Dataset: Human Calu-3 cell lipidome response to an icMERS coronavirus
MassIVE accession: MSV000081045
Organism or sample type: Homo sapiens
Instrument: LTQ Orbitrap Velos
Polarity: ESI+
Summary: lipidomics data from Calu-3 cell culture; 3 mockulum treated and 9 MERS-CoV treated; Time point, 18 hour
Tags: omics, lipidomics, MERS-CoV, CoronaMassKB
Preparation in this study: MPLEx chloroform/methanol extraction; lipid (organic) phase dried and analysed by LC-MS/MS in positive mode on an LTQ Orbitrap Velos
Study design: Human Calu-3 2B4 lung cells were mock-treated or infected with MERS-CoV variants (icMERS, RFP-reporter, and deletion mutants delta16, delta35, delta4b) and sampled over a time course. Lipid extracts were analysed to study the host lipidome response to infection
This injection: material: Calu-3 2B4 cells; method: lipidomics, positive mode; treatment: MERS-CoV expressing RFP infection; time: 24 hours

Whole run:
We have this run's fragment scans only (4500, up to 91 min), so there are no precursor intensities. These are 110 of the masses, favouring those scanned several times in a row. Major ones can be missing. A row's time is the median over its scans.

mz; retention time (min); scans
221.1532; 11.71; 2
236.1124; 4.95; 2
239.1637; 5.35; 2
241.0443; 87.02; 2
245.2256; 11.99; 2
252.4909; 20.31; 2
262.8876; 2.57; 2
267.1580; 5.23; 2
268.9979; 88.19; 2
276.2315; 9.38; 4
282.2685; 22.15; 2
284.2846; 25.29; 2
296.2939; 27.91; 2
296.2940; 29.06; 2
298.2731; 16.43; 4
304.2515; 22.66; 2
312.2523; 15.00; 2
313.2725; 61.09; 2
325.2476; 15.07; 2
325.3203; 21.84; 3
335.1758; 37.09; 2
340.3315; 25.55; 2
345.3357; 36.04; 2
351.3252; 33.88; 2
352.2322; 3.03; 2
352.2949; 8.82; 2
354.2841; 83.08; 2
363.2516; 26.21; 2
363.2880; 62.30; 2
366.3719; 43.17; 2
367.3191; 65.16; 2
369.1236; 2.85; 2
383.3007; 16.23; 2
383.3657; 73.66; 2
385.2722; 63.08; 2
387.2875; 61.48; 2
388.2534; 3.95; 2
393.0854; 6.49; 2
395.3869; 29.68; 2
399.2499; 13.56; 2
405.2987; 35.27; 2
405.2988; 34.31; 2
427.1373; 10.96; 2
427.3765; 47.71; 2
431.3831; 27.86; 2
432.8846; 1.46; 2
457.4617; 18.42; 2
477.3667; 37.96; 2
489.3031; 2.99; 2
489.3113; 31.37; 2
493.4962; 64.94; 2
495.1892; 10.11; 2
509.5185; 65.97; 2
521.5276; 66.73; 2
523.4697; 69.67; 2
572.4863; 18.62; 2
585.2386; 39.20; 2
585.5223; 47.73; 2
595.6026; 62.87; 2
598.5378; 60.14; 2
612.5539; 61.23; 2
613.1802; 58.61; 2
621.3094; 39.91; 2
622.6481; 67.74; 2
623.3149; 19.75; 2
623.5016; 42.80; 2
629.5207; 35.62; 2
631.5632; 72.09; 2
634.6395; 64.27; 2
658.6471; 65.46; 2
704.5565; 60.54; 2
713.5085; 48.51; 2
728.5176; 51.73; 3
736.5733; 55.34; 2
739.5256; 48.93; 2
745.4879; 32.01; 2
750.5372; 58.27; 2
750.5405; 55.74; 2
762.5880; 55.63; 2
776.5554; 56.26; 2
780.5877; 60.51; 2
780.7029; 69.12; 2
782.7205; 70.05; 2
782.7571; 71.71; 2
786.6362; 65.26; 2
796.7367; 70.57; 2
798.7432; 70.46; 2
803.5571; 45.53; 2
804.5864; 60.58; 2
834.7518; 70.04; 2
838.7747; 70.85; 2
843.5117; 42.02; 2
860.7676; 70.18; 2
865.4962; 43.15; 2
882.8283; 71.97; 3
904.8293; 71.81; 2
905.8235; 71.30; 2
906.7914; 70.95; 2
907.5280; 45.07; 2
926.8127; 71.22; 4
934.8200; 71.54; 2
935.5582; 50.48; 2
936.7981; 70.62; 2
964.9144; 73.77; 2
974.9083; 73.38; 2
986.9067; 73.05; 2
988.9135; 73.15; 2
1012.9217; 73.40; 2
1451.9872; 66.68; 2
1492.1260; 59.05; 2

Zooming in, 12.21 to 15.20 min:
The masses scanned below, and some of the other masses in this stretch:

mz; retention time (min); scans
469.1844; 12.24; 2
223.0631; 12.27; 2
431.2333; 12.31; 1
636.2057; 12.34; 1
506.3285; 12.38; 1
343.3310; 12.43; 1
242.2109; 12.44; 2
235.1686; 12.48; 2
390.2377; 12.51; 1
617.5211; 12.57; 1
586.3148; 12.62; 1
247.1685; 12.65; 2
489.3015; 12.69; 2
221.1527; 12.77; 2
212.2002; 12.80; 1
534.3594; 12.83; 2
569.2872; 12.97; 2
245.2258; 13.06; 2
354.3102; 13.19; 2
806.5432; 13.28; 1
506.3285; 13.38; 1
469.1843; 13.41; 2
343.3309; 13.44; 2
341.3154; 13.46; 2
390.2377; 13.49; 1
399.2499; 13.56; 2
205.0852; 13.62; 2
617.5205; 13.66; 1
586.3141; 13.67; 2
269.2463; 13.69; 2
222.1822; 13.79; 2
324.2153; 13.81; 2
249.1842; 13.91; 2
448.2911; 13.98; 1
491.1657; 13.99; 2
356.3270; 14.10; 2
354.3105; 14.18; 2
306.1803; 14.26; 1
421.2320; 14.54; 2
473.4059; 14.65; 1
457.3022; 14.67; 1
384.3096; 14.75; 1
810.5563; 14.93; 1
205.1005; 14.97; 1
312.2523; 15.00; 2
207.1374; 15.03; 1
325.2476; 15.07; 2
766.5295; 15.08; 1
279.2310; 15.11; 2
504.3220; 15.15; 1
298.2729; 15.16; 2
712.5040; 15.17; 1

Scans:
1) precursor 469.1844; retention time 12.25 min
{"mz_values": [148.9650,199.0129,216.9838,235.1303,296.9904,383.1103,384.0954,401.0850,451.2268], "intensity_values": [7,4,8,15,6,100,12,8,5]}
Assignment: Best ion formula, uncertain: C26H29O8+. Another ion of the same compound would help confirm this. (p = 0.59).
Peaks:
- 383.1103 C21H19O7+ loss of C5H10O

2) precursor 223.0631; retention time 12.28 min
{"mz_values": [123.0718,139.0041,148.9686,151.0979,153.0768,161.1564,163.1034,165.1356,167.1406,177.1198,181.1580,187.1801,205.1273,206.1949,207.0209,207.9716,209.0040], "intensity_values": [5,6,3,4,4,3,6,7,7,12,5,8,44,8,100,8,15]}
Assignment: Likely siloxane background ion. This scan alone may not settle the call. (p = 0.93)

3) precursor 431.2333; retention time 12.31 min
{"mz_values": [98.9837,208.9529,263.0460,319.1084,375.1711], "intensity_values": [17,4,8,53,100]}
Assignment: Formula candidates: C25H36O4P+ 0.40. Mass differences fit C4H8 to 375.1711.

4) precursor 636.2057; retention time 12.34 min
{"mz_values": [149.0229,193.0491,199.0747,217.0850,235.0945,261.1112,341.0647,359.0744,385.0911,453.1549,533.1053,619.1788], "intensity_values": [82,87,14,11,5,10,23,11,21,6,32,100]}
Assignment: Ion C33H34NO12+, likely [M+NH4]+ of C33H30O12; structure open. (p = 0.87).
Peaks:
- 149.0229 C8H5O3+
- 193.0491 C10H9O4+
- 199.0747 C13H11O2+
- 217.0850 C13H13O3+
- 261.1112 C15H17O4+
- 341.0647 C18H13O7+
- 359.0744 C18H15O8+
- 385.0911 C20H17O8+
- 453.1549 C25H25O8+ loss of C8H9NO4
- 533.1053 C28H21O11+ loss of C5H13NO
- 619.1788 C33H31O12+ loss of NH3

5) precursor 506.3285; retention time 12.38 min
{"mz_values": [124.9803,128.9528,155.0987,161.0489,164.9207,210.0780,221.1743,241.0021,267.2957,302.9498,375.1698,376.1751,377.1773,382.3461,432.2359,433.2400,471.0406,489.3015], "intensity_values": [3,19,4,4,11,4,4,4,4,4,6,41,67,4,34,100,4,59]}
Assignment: Best ion formula, uncertain: C29H47NO4P+. The selected precursor is its M+2 isotope peak.

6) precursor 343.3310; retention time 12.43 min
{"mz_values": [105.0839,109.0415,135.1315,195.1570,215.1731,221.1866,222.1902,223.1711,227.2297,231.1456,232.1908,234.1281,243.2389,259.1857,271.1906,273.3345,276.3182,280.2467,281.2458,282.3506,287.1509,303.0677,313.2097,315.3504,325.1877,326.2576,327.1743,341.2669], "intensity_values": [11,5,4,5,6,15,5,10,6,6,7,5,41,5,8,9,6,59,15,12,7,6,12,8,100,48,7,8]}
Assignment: Best ion formula, uncertain: C20H43N2O2+. This scan alone may not settle the call.

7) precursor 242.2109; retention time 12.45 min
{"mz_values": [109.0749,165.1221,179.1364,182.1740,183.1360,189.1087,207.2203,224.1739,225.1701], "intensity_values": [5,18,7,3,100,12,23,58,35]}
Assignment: Best ion formula, uncertain: C14H28NO2+. This scan alone may not settle the call. Much of the strong signal is not assigned to this ion.

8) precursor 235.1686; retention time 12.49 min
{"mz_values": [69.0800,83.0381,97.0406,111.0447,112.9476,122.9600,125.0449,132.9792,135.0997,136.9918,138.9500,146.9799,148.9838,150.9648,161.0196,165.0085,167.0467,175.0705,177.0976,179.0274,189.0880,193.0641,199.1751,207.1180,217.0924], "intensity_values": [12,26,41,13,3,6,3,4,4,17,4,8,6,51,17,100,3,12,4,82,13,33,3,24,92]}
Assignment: Ion formula C15H23O2+; adduct and structure open. This scan alone may not settle the call. Much of the strong signal is not assigned to this ion.

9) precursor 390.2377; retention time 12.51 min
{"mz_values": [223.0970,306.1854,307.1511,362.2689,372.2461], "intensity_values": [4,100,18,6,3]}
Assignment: Formula candidates: C21H32N3O4+ 0.34.

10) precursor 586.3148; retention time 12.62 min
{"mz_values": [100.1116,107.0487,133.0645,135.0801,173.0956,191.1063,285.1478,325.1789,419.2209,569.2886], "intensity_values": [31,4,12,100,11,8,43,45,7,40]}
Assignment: Ion formula C36H44NO6+; adduct and structure open. (p = 0.92).
Peaks:
- 107.0487 C7H7O+
- 133.0645 C9H9O+
- 135.0801 C9H11O+
- 173.0956 C12H13O+
- 191.1063 C12H15O2+
- 285.1478 C18H21O3+
- 325.1789 C21H25O3+
- 419.2209 C27H31O4+ loss of C9H13NO2
- 569.2886 C36H41O6+ loss of NH3

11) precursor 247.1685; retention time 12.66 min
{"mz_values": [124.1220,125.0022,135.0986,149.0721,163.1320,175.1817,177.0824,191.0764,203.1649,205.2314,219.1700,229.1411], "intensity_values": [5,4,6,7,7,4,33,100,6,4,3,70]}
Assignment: Ion formula C16H23O2+; adduct and structure open. This scan alone may not settle the call. Much of the strong signal is not assigned to this ion.

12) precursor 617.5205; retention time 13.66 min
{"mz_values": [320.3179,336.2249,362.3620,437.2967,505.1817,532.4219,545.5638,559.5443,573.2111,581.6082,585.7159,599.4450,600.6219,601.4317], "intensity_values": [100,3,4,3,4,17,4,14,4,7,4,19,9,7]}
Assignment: Ion formula C36H70N2NaO4+; adduct and structure open. Another ion of the same compound would help confirm this. (p = 0.92)

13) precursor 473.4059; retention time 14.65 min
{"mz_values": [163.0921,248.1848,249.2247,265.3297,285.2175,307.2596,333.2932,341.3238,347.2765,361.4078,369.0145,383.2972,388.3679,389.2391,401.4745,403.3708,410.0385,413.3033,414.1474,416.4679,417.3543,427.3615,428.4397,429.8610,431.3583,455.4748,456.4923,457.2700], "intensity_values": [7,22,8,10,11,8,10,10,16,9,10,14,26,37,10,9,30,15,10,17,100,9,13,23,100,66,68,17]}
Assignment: Best ion formula, uncertain: C28H54N2NaO2+. Another ion of the same compound would help confirm this.

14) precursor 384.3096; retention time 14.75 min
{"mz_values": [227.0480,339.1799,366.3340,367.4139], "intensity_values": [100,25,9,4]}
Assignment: Ion formula C22H42NO4+; adduct and structure open. This scan alone may not settle the call. Much of the strong signal is not assigned to this ion.

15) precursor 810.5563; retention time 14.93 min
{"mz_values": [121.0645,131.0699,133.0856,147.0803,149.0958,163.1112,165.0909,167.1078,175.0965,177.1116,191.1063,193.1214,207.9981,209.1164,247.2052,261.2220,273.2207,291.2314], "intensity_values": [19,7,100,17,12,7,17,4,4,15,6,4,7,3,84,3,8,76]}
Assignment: Tentatively CCCCCCCCCc1ccc(OCCOCCOCCOCCOCCOCCOCCOCCOCCOCCOCCOCCOCCO)cc1 or a related isomer (C41H76O14, [M+NH4]+). (p = 0.52). Likely class: Phenol ethers.
Ranked candidates for C41H76O14 [M+NH4]+:
- 38% CCCCCCCCCc1ccc(OCCOCCOCCOCCOCCOCCOCCOCCOCCOCCOCCOCCOCCO)cc1
- 6% CCC(C)CCC(CC)c1ccc(OCCOCCOCCOCCOCCOCCOCCOCCOCCOCCOCCOCCOCCO)cc1
- 5% CCCCCCC(C)(C)c1ccc(OCCOCCOCCOCCOCCOCCOCCOCCOCCOCCOCCOCCOCCO)cc1
- 4% CCCCCC(C)(CC)c1ccc(OCCOCCOCCOCCOCCOCCOCCOCCOCCOCCOCCOCCOCCO)cc1
- 47% none of these
Peaks:
- 121.0645 C8H9O+
- 131.0699 C6H11O3+
- 133.0856 C6H13O3+
- 147.0803 C10H11O+
- 149.0958 C10H13O+
- 163.1112 C11H15O+
- 165.0909 C10H13O2+
- 175.0965 C8H15O4+
- 177.1116 C8H17O4+
- 191.1063 C12H15O2+
- 193.1214 C12H17O2+
- 247.2052 C17H27O+
- 273.2207 C19H29O+
- 291.2314 C19H31O2+

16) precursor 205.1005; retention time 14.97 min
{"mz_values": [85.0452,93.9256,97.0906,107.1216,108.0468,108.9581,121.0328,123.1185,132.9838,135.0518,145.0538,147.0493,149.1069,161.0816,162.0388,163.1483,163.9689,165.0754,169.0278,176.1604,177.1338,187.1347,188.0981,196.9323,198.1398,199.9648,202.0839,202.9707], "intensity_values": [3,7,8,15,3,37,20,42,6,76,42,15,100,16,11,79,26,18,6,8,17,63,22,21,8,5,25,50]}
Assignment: No annotation.

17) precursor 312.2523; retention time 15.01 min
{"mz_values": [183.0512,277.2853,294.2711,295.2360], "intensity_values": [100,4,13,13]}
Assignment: Best ion formula, uncertain: C18H34NO3+. This scan alone may not settle the call. Much of the strong signal is not assigned to this ion.

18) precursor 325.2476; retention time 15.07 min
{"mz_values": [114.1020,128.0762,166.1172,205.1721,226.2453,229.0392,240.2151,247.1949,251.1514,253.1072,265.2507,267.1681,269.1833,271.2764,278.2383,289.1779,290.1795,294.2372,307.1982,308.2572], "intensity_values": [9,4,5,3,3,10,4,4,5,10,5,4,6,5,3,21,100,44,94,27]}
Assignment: Best ion formula, uncertain: C18H33N2O3+. This scan alone may not settle the call. Much of the strong signal is not assigned to this ion.

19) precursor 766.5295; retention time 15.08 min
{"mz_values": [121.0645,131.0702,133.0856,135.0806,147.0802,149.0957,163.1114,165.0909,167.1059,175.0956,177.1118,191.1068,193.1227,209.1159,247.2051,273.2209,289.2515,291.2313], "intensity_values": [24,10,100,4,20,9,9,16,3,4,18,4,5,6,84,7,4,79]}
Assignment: Tentatively CCCCCCCCCc1ccc(OCCOCCOCCOCCOCCOCCOCCOCCOCCOCCOCCOCCO)cc1 or a related isomer (C39H72O13, [M+NH4]+). (p = 0.53). Likely class: Phenol ethers.
Ranked candidates for C39H72O13 [M+NH4]+:
- 36% CCCCCCCCCc1ccc(OCCOCCOCCOCCOCCOCCOCCOCCOCCOCCOCCOCCO)cc1
- 4% CCC(C)CCC(CC)c1ccc(OCCOCCOCCOCCOCCOCCOCCOCCOCCOCCOCCOCCO)cc1
- 3% CCCCCCC(C)(C)c1ccc(OCCOCCOCCOCCOCCOCCOCCOCCOCCOCCOCCOCCO)cc1
- 57% none of these
Peaks:
- 121.0645 C8H9O+
- 131.0702 C6H11O3+
- 133.0856 C6H13O3+
- 147.0802 C10H11O+
- 149.0957 C10H13O+
- 163.1114 C11H15O+
- 165.0909 C10H13O2+
- 175.0956 C8H15O4+
- 177.1118 C8H17O4+
- 191.1068 C12H15O2+
- 193.1227 C12H17O2+
- 209.1159 C12H17O3+
- 247.2051 C17H27O+
- 273.2209 C19H29O+
- 291.2313 C19H31O2+

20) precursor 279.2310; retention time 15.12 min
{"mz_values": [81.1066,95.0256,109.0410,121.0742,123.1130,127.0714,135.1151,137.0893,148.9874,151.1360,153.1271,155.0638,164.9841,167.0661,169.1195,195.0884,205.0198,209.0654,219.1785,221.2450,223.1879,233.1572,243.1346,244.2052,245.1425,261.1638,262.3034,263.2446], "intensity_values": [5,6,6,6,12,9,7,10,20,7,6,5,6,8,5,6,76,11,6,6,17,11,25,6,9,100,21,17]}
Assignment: Ion formula C18H31O2+; adduct and structure open. This scan alone may not settle the call. Much of the strong signal is not assigned to this ion.

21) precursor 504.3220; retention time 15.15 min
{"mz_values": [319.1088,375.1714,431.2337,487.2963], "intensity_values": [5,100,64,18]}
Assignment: Best ion formula, uncertain: C29H47NO4P+. (p = 0.59).
Ranked candidates for C29H43O4P [M+NH4]+:
- 47% CC(C)(C)c1cc2c(c(C(C)(C)C)c1)OP(=O)(O)Oc1c(cc(C(C)(C)C)cc1C(C)(C)C)C2
- 53% none of these
Peaks:
- 319.1088 C17H20O4P+ loss of C12H27N
- 375.1714 C21H28O4P+ loss of C8H19N
- 431.2337 C25H36O4P+ loss of C4H11N
- 487.2963 C29H44O4P+ loss of NH3

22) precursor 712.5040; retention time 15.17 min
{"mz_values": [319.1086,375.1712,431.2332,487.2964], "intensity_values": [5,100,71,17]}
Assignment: Formula candidates: C43H71NO5P+ 0.29.

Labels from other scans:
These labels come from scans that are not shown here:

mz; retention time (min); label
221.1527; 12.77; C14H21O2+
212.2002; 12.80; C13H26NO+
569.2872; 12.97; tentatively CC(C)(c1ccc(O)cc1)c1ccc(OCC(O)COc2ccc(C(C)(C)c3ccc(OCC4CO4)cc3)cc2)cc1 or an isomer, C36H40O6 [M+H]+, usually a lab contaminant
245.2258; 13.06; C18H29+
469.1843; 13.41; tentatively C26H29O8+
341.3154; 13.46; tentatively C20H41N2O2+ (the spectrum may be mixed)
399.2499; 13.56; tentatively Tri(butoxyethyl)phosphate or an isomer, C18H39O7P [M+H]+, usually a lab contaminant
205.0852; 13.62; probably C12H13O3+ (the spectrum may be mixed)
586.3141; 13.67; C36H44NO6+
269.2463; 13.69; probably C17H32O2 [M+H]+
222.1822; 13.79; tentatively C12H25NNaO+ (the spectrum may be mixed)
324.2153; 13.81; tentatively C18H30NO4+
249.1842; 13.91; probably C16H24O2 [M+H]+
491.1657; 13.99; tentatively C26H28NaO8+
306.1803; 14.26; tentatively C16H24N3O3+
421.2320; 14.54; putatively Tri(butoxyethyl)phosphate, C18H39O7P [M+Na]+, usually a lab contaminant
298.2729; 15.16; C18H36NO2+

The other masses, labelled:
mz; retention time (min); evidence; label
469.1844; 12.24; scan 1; tentatively C26H29O8+
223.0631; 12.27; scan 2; probably a siloxane background ion
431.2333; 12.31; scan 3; no label
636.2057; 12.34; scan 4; probably C33H30O12 [M+NH4]+
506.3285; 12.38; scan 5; perhaps an isotope peak of C29H47NO4P+
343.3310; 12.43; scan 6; tentatively C20H43N2O2+
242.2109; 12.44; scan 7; tentatively C14H28NO2+ (the spectrum may be mixed)
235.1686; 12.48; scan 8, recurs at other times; probably C15H23O2+ (the spectrum may be mixed) (perhaps background, or a peak's tail)
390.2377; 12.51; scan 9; no label
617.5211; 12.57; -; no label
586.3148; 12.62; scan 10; C36H44NO6+
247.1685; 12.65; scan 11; probably C16H23O2+ (the spectrum may be mixed)
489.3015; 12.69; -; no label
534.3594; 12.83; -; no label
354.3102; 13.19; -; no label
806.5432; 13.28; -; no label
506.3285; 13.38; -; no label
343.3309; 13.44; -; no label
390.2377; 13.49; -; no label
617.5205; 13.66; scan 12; probably C36H70N2NaO4+
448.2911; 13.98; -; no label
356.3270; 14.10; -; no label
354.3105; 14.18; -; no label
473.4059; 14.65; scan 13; tentatively C28H54N2NaO2+
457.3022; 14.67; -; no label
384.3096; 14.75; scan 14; probably C22H42NO4+ (the spectrum may be mixed)
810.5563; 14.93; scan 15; tentatively CCCCCCCCCc1ccc(OCCOCCOCCOCCOCCOCCOCCOCCOCCOCCOCCOCCOCCO)cc1 or an isomer, C41H76O14 [M+NH4]+, usually a lab contaminant
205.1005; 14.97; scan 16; no label
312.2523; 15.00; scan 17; tentatively C18H34NO3+ (the spectrum may be mixed)
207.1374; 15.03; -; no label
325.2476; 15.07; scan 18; tentatively C18H33N2O3+ (the spectrum may be mixed)
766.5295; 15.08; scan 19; tentatively CCCCCCCCCc1ccc(OCCOCCOCCOCCOCCOCCOCCOCCOCCOCCOCCOCCO)cc1 or an isomer, C39H72O13 [M+NH4]+, usually a lab contaminant
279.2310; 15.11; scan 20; probably C18H31O2+ (the spectrum may be mixed)
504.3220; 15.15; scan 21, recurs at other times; tentatively C29H47NO4P+ (perhaps background, or a peak's tail)
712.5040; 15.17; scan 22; no label